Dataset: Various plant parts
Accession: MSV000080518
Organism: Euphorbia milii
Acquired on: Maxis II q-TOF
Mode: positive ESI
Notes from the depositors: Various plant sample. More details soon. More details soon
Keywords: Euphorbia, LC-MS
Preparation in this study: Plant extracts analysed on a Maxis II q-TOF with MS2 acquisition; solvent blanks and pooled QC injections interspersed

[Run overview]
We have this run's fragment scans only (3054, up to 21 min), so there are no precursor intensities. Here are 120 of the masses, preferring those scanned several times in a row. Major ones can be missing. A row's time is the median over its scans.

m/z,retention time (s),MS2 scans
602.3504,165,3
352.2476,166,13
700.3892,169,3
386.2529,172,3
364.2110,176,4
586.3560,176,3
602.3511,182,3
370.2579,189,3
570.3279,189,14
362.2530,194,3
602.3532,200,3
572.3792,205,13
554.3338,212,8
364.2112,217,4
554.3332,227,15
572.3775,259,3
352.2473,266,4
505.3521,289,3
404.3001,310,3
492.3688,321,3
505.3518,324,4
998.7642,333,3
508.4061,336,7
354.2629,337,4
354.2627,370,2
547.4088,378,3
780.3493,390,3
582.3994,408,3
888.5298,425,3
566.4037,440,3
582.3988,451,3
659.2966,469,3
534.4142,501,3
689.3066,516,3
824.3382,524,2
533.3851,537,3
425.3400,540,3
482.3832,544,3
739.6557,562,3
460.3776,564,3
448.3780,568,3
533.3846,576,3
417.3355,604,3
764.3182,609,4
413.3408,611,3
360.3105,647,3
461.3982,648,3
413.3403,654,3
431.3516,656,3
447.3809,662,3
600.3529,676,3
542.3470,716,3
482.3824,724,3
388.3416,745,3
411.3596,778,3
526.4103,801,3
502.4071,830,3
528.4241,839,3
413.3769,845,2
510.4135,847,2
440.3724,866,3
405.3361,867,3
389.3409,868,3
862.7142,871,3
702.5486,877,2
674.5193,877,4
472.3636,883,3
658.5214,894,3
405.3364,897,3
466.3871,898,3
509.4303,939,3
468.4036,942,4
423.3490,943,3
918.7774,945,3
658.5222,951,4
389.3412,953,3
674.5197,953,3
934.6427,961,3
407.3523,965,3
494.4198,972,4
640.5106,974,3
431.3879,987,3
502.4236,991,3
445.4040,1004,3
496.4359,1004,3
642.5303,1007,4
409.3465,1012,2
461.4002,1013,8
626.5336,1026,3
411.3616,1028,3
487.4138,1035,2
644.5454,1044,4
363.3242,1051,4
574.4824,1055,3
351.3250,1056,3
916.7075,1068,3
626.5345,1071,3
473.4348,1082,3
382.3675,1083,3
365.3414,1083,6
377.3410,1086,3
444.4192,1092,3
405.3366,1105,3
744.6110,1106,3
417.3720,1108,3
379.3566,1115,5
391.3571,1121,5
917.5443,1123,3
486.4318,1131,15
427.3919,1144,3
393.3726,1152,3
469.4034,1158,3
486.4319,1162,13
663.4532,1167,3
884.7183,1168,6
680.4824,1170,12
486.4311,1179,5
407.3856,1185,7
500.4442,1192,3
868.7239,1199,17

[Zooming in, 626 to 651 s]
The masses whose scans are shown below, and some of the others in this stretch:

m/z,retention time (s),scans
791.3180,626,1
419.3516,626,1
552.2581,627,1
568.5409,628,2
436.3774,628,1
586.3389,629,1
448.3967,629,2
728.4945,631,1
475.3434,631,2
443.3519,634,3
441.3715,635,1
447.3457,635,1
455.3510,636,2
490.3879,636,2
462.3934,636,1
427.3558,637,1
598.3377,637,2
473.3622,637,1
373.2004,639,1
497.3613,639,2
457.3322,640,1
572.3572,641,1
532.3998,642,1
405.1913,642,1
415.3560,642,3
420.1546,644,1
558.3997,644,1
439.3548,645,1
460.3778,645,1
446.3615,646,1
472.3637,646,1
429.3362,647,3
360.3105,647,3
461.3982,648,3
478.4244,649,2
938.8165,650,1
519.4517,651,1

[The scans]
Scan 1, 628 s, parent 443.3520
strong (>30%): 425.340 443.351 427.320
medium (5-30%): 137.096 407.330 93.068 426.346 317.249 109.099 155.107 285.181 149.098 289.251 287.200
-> Ion C29H47O3+, likely [M+H]+ of C29H46O3; structure open. Confidence 0.84.
Fragment ions: m/z 443.351 precursor | m/z 427.320 C28H43O3+ loss of CH4 | m/z 425.340 C29H45O2+ loss of H2O | m/z 407.330 C29H43O+ loss of 2 H2O | m/z 317.249 C21H33O2+ | m/z 289.251 C20H33O+ | m/z 287.200 C19H27O2+ | m/z 155.107 C9H15O2+ | m/z 149.098 C10H13O+ | m/z 137.096 C9H13O+ | m/z 109.099 C8H13+ | m/z 93.068 C7H9+

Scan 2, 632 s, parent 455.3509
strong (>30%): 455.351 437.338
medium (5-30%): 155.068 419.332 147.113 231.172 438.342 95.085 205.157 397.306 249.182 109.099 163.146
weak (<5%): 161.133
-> Ion C30H47O3+, likely [M+H]+ of C30H46O3; structure open. Confidence 0.71.
Fragment ions: m/z 455.351 precursor | m/z 437.338 C30H45O2+ loss of H2O | m/z 419.332 C30H43O+ loss of 2 H2O | m/z 397.306 C27H41O2+ loss of C3H6O | m/z 249.182 C16H25O2+ | m/z 231.172 C16H23O+ | m/z 205.157 C14H21O+ | m/z 163.146 C12H19+ | m/z 155.068 C8H11O3+ | m/z 109.099 C8H13+ | m/z 95.085 C7H11+

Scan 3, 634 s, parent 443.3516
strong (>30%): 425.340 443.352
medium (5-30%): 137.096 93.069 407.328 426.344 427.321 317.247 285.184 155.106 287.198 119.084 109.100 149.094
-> Ion C29H47O3+, likely [M+H]+ of C29H46O3; structure open. Confidence 0.85.
Fragment ions: m/z 443.352 precursor | m/z 427.321 C28H43O3+ loss of CH4 | m/z 425.340 C29H45O2+ loss of H2O | m/z 407.328 C29H43O+ loss of 2 H2O | m/z 317.247 C21H33O2+ | m/z 287.198 C19H27O2+ | m/z 285.184 C19H25O2+ | m/z 155.106 C9H15O2+ | m/z 137.096 C9H13O+ | m/z 119.084 C9H11+ | m/z 109.100 C8H13+ | m/z 93.069 C7H9+

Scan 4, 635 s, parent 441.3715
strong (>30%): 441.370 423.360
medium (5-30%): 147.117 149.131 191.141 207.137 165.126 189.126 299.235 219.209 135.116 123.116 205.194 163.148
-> Composition C30H49O2+; not identified further. Confidence 1.00.
Fragment ions: m/z 441.370 precursor | m/z 423.360 C30H47O+ loss of H2O | m/z 299.235 C21H31O+ | m/z 219.209 C16H27+ | m/z 207.137 C13H19O2+ | m/z 205.194 C15H25+ | m/z 191.141 C13H19O+ | m/z 189.126 C13H17O+ | m/z 165.126 C11H17O+ | m/z 163.148 C12H19+ | m/z 147.117 C11H15+ | m/z 135.116 C10H15+ | m/z 123.116 C9H15+

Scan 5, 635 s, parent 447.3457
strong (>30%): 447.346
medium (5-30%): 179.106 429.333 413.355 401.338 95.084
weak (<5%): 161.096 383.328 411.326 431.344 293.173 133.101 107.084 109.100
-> Ion C28H47O4+, likely [M+H]+ of C28H46O4; structure open. Confidence 0.73.
Fragment ions: m/z 447.346 precursor | m/z 429.333 C28H45O3+ loss of H2O | m/z 411.326 C28H43O2+ loss of 2 H2O | m/z 401.338 C27H45O2+ loss of CH2O2 | m/z 383.328 C27H43O+ loss of CH2O2 + H2O | m/z 293.173 C17H25O4+ | m/z 179.106 C11H15O2+ | m/z 161.096 C11H13O+ | m/z 109.100 C8H13+ | m/z 107.084 C8H11+ | m/z 95.084 C7H11+
Candidates for C28H46O4 [M+H]+, with the chance of each: CC(C)C(C)CCC(C)C1CCC(C2=CC(O)C3CC(O)CCC3(C)C2=O)C1(C)CC=O 42% | CC(C)CCCC(C)C1CCC2C3=C(CCC21C)C1(C)CCC(O)CC1(CCO)C(=O)O3 4% | none of these 54%

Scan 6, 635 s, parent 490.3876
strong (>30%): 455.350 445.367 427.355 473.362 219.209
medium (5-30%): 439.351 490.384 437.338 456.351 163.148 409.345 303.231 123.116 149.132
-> Composition C30H52NO4+; not identified further. Confidence 1.00.
Fragment ions: m/z 490.384 precursor | m/z 473.362 C30H49O4+ loss of NH3 | m/z 455.350 C30H47O3+ loss of H2O + NH3 | m/z 445.367 C29H49O3+ loss of CH3NO | m/z 437.338 C30H45O2+ loss of 2 H2O + NH3 | m/z 427.355 C29H47O2+ loss of CH5NO2 | m/z 409.345 C29H45O+ | m/z 303.231 C20H31O2+ | m/z 219.209 C16H27+ | m/z 163.148 C12H19+ | m/z 123.116 C9H15+

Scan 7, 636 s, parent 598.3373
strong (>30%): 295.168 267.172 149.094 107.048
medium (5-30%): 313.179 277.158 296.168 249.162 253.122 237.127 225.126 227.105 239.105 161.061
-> Ion C34H48NO8+, likely [M+NH4]+ of C34H44O8; structure open. Confidence 0.96. Likely class: Prenol lipids.
Fragment ions: m/z 313.179 C20H25O3+ | m/z 295.168 C20H23O2+ | m/z 277.158 C20H21O+ | m/z 267.172 C19H23O+ | m/z 253.122 C17H17O2+ | m/z 249.162 C19H21+ | m/z 239.105 C16H15O2+ | m/z 237.127 C17H17O+ | m/z 227.105 C15H15O2+ | m/z 225.126 C16H17O+ | m/z 161.061 C10H9O2+ | m/z 149.094 C10H13O+ | m/z 107.048 C7H7O+

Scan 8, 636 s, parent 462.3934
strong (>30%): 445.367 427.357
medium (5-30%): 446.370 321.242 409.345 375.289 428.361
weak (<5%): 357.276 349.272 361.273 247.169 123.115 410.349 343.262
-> Composition C29H52NO3+; not identified further. Confidence 1.00.
Fragment ions: m/z 445.367 C29H49O3+ loss of NH3 | m/z 427.357 C29H47O2+ loss of H2O + NH3 | m/z 409.345 C29H45O+ loss of 2 H2O + NH3 | m/z 375.289 C24H39O3+ loss of C5H13N | m/z 321.242 C20H33O3+

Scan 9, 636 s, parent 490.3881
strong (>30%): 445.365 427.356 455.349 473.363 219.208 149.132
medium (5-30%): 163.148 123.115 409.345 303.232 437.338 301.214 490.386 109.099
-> Composition C30H52NO4+; not identified further. Confidence 1.00.
Fragment ions: m/z 490.386 precursor | m/z 473.363 C30H49O4+ loss of NH3 | m/z 455.349 C30H47O3+ loss of H2O + NH3 | m/z 445.365 C29H49O3+ loss of CH3NO | m/z 437.338 C30H45O2+ loss of 2 H2O + NH3 | m/z 427.356 C29H47O2+ loss of CH5NO2 | m/z 409.345 C29H45O+ | m/z 303.232 C20H31O2+ | m/z 301.214 C20H29O2+ | m/z 219.208 C16H27+ | m/z 163.148 C12H19+ | m/z 123.115 C9H15+ | m/z 109.099 C8H13+

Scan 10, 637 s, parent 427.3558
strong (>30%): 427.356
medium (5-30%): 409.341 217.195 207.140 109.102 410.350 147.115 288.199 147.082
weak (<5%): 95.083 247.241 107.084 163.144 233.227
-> Composition C29H47O2+; not identified further. Confidence 0.93.
Fragment ions: m/z 427.356 precursor | m/z 409.341 C29H45O+ loss of H2O | m/z 247.241 C18H31+ | m/z 233.227 C17H29+ | m/z 217.195 C16H25+ | m/z 207.140 C13H19O2+ | m/z 147.115 C11H15+ | m/z 109.102 C8H13+ | m/z 107.084 C8H11+

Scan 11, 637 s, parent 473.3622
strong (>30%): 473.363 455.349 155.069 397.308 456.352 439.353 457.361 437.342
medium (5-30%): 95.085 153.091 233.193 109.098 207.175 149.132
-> Composition C30H49O4+; not identified further. Confidence 0.99.
Fragment ions: m/z 473.363 precursor | m/z 455.349 C30H47O3+ loss of H2O | m/z 437.342 C30H45O2+ loss of 2 H2O | m/z 397.308 C27H41O2+ loss of C3H8O2 | m/z 207.175 C14H23O+ | m/z 155.069 C8H11O3+ | m/z 153.091 C9H13O2+ | m/z 95.085 C7H11+
Candidates for C30H48O4 [M+H]+, with the chance of each: Wilfolic acid C, CC1C(=O)C(O)CC2C1(C)CCC1C2(C)CCC2(C)C3CC(C)(C(=O)O)CCC3(C)CCC12C 21% | Salaspermic acid, CC1C2(O)CCC3C4(C)CCC5(C)C6CC(C)(C(=O)O)CCC6(C)CCC5(C)C4CCC13CO2 11% | none of these 68%

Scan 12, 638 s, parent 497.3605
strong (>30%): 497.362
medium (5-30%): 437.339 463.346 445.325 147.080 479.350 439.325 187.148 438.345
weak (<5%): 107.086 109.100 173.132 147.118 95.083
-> Composition C32H49O4+; not identified further. A better scan would help confirm this. Confidence 0.98.
Fragment ions: m/z 497.362 precursor | m/z 479.350 C32H47O3+ loss of H2O | m/z 437.339 C30H45O2+ loss of C2H4O2 | m/z 187.148 C14H19+ | m/z 173.132 C13H17+ | m/z 147.118 C11H15+ | m/z 147.080 C10H11O+ | m/z 109.100 C8H13+ | m/z 107.086 C8H11+

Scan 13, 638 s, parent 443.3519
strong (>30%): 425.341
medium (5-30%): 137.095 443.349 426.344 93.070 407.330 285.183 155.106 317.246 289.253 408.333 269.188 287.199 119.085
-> Composition C29H47O3+; not identified further. Confidence 0.99.
Fragment ions: m/z 443.349 precursor | m/z 425.341 C29H45O2+ loss of H2O | m/z 407.330 C29H43O+ loss of 2 H2O | m/z 317.246 C21H33O2+ | m/z 289.253 C20H33O+ | m/z 287.199 C19H27O2+ | m/z 285.183 C19H25O2+ | m/z 269.188 C19H25O+ | m/z 155.106 C9H15O2+ | m/z 137.095 C9H13O+ | m/z 119.085 C9H11+ | m/z 93.070 C7H9+

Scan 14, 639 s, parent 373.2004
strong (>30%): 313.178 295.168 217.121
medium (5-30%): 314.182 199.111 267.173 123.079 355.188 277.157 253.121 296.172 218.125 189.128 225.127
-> Ion C22H29O5+, likely [M+H]+ of C22H28O5; structure open. Confidence 0.83.
Fragment ions: m/z 355.188 C22H27O4+ loss of H2O | m/z 313.178 C20H25O3+ loss of C2H4O2 | m/z 295.168 C20H23O2+ loss of C2H6O3 | m/z 277.157 C20H21O+ | m/z 267.173 C19H23O+ | m/z 253.121 C17H17O2+ | m/z 225.127 C16H17O+ | m/z 217.121 C14H17O2+ | m/z 199.111 C14H15O+ | m/z 189.128 C13H17O+ | m/z 123.079 C8H11O+

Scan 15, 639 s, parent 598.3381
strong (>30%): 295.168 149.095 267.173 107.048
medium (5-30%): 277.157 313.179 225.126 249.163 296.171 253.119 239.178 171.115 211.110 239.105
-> Ion C34H48NO8+, likely [M+NH4]+ of C34H44O8; structure open. Confidence 0.96. Likely class: Prenol lipids.
Fragment ions: m/z 313.179 C20H25O3+ | m/z 295.168 C20H23O2+ | m/z 277.157 C20H21O+ | m/z 267.173 C19H23O+ | m/z 253.119 C17H17O2+ | m/z 249.163 C19H21+ | m/z 239.178 C18H23+ | m/z 239.105 C16H15O2+ | m/z 225.126 C16H17O+ | m/z 211.110 C15H15O+ | m/z 171.115 C13H15+ | m/z 149.095 C10H13O+ | m/z 107.048 C7H7O+

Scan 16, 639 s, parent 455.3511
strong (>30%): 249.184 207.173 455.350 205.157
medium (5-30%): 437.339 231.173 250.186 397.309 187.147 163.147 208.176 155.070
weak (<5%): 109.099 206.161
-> Composition C30H47O3+; not identified further. Confidence 1.00.
Fragment ions: m/z 455.350 precursor | m/z 437.339 C30H45O2+ loss of H2O | m/z 397.309 C27H41O2+ loss of C3H6O | m/z 249.184 C16H25O2+ | m/z 231.173 C16H23O+ | m/z 207.173 C14H23O+ | m/z 205.157 C14H21O+ | m/z 187.147 C14H19+ | m/z 163.147 C12H19+ | m/z 155.070 C8H11O3+ | m/z 109.099 C8H13+

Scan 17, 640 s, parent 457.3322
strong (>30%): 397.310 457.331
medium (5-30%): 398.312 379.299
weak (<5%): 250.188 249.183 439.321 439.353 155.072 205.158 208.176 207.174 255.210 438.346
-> Best ion formula, uncertain: C29H45O4+. May be an in-source fragment. Confidence 0.89.
Fragment ions: m/z 457.331 precursor | m/z 439.321 C29H43O3+ loss of H2O | m/z 397.310 C27H41O2+ loss of C2H4O2 | m/z 379.299 C27H39O+ loss of C2H6O3 | m/z 249.183 C16H25O2+

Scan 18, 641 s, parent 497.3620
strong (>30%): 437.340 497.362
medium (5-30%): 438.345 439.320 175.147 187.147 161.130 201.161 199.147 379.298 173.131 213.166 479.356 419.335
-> Composition C32H49O4+; not identified further. Confidence 1.00.
Fragment ions: m/z 497.362 precursor | m/z 479.356 C32H47O3+ loss of H2O | m/z 439.320 C29H43O3+ loss of C3H6O | m/z 437.340 C30H45O2+ loss of C2H4O2 | m/z 419.335 C30H43O+ loss of C2H6O3 | m/z 379.298 C27H39O+ | m/z 213.166 C16H21+ | m/z 201.161 C15H21+ | m/z 199.147 C15H19+ | m/z 187.147 C14H19+ | m/z 175.147 C13H19+ | m/z 173.131 C13H17+

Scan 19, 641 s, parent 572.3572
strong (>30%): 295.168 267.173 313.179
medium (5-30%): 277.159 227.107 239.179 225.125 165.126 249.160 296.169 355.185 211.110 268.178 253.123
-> Ion C33H50NO7+, likely [M+NH4]+ of C33H46O7; structure open. Confidence 0.99. Likely class: Prenol lipids.
Fragment ions: m/z 355.185 C22H27O4+ | m/z 313.179 C20H25O3+ | m/z 295.168 C20H23O2+ | m/z 277.159 C20H21O+ | m/z 267.173 C19H23O+ | m/z 253.123 C17H17O2+ | m/z 239.179 C18H23+ | m/z 227.107 C15H15O2+ | m/z 225.125 C16H17O+ | m/z 211.110 C15H15O+ | m/z 165.126 C11H17O+

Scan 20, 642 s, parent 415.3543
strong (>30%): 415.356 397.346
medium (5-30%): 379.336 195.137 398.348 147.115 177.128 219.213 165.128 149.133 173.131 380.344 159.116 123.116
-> Ion C28H47O2+, likely [M+H]+ of C28H46O2; structure open. Confidence 0.83.
Fragment ions: m/z 415.356 precursor | m/z 397.346 C28H45O+ loss of H2O | m/z 379.336 C28H43+ loss of 2 H2O | m/z 219.213 C16H27+ | m/z 195.137 C12H19O2+ | m/z 177.128 C12H17O+ | m/z 173.131 C13H17+ | m/z 165.128 C11H17O+ | m/z 159.116 C12H15+ | m/z 147.115 C11H15+ | m/z 123.116 C9H15+

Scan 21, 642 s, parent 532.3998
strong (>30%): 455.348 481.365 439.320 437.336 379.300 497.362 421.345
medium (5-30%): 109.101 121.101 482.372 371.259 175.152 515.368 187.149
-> Ion C32H54NO5+, likely [M+NH4]+ of C32H50O5; structure open. Confidence 0.89.
Fragment ions: m/z 515.368 C32H51O5+ loss of NH3 | m/z 497.362 C32H49O4+ loss of H2O + NH3 | m/z 455.348 C30H47O3+ loss of C2H7NO2 | m/z 439.320 C29H43O3+ | m/z 437.336 C30H45O2+ | m/z 421.345 C30H45O+ | m/z 371.259 C24H35O3+ | m/z 187.149 C14H19+ | m/z 109.101 C8H13+

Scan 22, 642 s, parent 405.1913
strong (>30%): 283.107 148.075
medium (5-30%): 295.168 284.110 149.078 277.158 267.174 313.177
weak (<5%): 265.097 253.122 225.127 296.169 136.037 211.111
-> Reads as metal adduct ion. Confidence 0.57.

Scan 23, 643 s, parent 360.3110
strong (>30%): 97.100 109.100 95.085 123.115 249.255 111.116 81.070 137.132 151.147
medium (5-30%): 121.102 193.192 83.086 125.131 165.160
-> Ion C20H42NO4+, likely [M+NH4]+ of C20H38O4; structure open. Confidence 0.98. Likely class: Fatty Acyls.
Fragment ions: m/z 249.255 C18H33+ | m/z 151.147 C11H19+ | m/z 137.132 C10H17+ | m/z 125.131 C9H17+ | m/z 111.116 C8H15+ | m/z 109.100 C8H13+ | m/z 97.100 C7H13+ | m/z 95.085 C7H11+ | m/z 83.086 C6H11+ | m/z 81.070 C6H9+

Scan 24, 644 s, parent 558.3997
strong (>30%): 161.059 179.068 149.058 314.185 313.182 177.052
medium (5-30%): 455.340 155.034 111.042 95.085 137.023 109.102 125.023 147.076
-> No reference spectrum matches. No formula scored well. Fragments with one fitting formula: 109.102 C8H13+.

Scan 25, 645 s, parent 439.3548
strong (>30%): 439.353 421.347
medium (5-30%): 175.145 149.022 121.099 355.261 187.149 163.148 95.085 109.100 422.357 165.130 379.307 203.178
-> Best ion formula, uncertain: C30H47O2+. Confidence 0.87.
Fragment ions: m/z 439.353 precursor | m/z 421.347 C30H45O+ loss of H2O | m/z 355.261 C24H35O2+ loss of C6H12 | m/z 203.178 C15H23+ | m/z 187.149 C14H19+ | m/z 163.148 C12H19+ | m/z 109.100 C8H13+ | m/z 95.085 C7H11+

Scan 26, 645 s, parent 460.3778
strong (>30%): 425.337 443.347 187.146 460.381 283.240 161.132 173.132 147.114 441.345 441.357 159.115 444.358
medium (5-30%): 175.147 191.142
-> Best ion formula, uncertain: C29H50NO3+. Confidence 0.79.
Fragment ions: m/z 460.381 precursor | m/z 443.347 C29H47O3+ loss of NH3 | m/z 425.337 C29H45O2+ loss of H2O + NH3 | m/z 283.240 C21H31+ | m/z 191.142 C13H19O+ | m/z 187.146 C14H19+ | m/z 175.147 C13H19+ | m/z 173.132 C13H17+ | m/z 159.115 C12H15+

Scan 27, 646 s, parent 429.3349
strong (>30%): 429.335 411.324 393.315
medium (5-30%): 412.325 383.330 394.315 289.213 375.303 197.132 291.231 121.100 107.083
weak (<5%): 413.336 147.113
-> Composition C28H45O3+; not identified further. Confidence 0.99.
Fragment ions: m/z 429.335 precursor | m/z 411.324 C28H43O2+ loss of H2O | m/z 393.315 C28H41O+ loss of 2 H2O | m/z 383.330 C27H43O+ loss of CH2O2 | m/z 375.303 C28H39+ loss of 3 H2O | m/z 291.231 C19H31O2+ | m/z 289.213 C19H29O2+ | m/z 197.132 C15H17+

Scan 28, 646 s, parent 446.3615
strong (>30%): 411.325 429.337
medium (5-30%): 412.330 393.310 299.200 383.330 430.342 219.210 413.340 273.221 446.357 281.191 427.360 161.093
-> Ion C28H48NO3+, likely [M+NH4]+ of C28H44O3; structure open. Confidence 0.93.
Fragment ions: m/z 446.357 precursor | m/z 429.337 C28H45O3+ loss of NH3 | m/z 411.325 C28H43O2+ loss of H2O + NH3 | m/z 393.310 C28H41O+ loss of 2 H2O + NH3 | m/z 383.330 C27H43O+ loss of CH5NO2 | m/z 273.221 C19H29O+ | m/z 219.210 C16H27+

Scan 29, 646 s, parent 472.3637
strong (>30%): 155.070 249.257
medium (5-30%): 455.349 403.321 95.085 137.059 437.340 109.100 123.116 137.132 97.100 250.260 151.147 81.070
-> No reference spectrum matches. Tentative formulas, best first: C26H50NO6+ 0.47. Fragments with one fitting formula: 97.100 C7H13+.

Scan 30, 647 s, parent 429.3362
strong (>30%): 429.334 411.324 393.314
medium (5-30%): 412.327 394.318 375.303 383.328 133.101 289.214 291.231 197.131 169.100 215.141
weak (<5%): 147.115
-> Composition C28H45O3+; not identified further. Confidence 0.99.
Fragment ions: m/z 429.334 precursor | m/z 411.324 C28H43O2+ loss of H2O | m/z 393.314 C28H41O+ loss of 2 H2O | m/z 383.328 C27H43O+ loss of CH2O2 | m/z 375.303 C28H39+ loss of 3 H2O | m/z 291.231 C19H31O2+ | m/z 289.214 C19H29O2+ | m/z 215.141 C15H19O+ | m/z 197.131 C15H17+ | m/z 169.100 C13H13+ | m/z 147.115 C11H15+

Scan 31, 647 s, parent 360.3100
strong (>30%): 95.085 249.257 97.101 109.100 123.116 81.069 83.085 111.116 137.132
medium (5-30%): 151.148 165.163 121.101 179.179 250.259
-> Ion C20H42NO4+, likely [M+NH4]+ of C20H38O4; structure open. Confidence 0.99. Likely class: Fatty Acyls.
Fragment ions: m/z 249.257 C18H33+ | m/z 179.179 C13H23+ | m/z 165.163 C12H21+ | m/z 151.148 C11H19+ | m/z 137.132 C10H17+ | m/z 123.116 C9H15+ | m/z 111.116 C8H15+ | m/z 109.100 C8H13+ | m/z 97.101 C7H13+ | m/z 95.085 C7H11+ | m/z 83.085 C6H11+ | m/z 81.069 C6H9+

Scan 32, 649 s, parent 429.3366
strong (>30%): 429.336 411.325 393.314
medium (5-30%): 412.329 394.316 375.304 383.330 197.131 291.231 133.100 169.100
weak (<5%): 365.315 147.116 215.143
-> Composition C28H45O3+; not identified further. Confidence 0.99.
Fragment ions: m/z 429.336 precursor | m/z 411.325 C28H43O2+ loss of H2O | m/z 393.314 C28H41O+ loss of 2 H2O | m/z 383.330 C27H43O+ loss of CH2O2 | m/z 375.304 C28H39+ loss of 3 H2O | m/z 291.231 C19H31O2+ | m/z 215.143 C15H19O+ | m/z 197.131 C15H17+ | m/z 169.100 C13H13+ | m/z 147.116 C11H15+

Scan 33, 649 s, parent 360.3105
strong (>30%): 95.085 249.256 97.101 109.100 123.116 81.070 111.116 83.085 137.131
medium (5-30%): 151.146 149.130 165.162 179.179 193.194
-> Ion C20H42NO4+, likely [M+NH4]+ of C20H38O4; structure open. Confidence 0.99.
Fragment ions: m/z 249.256 C18H33+ | m/z 193.194 C14H25+ | m/z 179.179 C13H23+ | m/z 165.162 C12H21+ | m/z 151.146 C11H19+ | m/z 137.131 C10H17+ | m/z 123.116 C9H15+ | m/z 111.116 C8H15+ | m/z 109.100 C8H13+ | m/z 97.101 C7H13+ | m/z 95.085 C7H11+ | m/z 83.085 C6H11+ | m/z 81.070 C6H9+

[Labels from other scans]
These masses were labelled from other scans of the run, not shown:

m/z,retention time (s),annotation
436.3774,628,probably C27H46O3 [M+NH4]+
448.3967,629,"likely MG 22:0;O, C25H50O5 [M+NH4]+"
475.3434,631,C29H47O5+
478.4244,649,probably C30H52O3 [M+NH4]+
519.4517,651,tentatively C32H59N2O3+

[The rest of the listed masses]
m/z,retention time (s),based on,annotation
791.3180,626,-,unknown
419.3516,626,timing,probably [M+H]+ of the molecule that gives 436.3774 (C27H46O3)
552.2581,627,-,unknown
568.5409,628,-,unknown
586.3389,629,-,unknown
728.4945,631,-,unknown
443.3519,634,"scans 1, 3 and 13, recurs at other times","probably C29H46O3 [M+H]+ (perhaps background, or a peak's tail)"
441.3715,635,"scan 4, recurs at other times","C30H49O2+ (perhaps background, or a peak's tail)"
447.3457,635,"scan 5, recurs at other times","probably C28H46O4 [M+H]+ (perhaps background, or a peak's tail)"
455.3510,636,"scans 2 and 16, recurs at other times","probably C30H46O3 [M+H]+ (perhaps background, or a peak's tail)"
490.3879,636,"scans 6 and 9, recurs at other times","C30H52NO4+ (perhaps background, or a peak's tail)"
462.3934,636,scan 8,C29H52NO3+
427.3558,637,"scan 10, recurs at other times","C29H47O2+ (perhaps background, or a peak's tail)"
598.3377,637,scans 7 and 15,probably C34H44O8 [M+NH4]+
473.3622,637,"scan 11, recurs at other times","C30H49O4+ (perhaps background, or a peak's tail)"
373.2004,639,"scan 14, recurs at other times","probably C22H28O5 [M+H]+ (perhaps background, or a peak's tail)"
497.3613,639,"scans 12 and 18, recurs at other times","probably C32H49O4+ (perhaps background, or a peak's tail)"
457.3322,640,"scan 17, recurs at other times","tentatively C29H45O4+ (perhaps background, or a peak's tail)"
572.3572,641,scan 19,probably C33H46O7 [M+NH4]+
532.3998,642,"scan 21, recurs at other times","probably C32H50O5 [M+NH4]+ (perhaps background, or a peak's tail)"
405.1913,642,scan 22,probably a metal adduct ion
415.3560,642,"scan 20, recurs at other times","probably C28H46O2 [M+H]+ (perhaps background, or a peak's tail)"
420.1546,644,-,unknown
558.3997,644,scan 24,unknown
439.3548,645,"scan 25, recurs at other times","tentatively C30H47O2+ (perhaps background, or a peak's tail)"
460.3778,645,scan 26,tentatively C29H50NO3+
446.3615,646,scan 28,probably C28H44O3 [M+NH4]+
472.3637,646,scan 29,unknown
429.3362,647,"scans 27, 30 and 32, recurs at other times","C28H45O3+ (perhaps background, or a peak's tail)"
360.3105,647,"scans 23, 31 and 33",probably C20H38O4 [M+NH4]+
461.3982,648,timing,probably [M+H]+ of the molecule that gives 478.4244 (C30H52O3)
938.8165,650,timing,probably [2M+NH4]+ of the molecule that gives 478.4244 (C30H52O3)

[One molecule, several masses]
- At 628 s, 2 masses probably come from one molecule, C27H46O3: 436.3774 [M+NH4]+ and 419.3516 [M+H]+.
- At 649 s, 3 masses probably come from one molecule, C30H52O3: 478.4244 [M+NH4]+, 461.3982 [M+H]+ and 938.8165 [2M+NH4]+.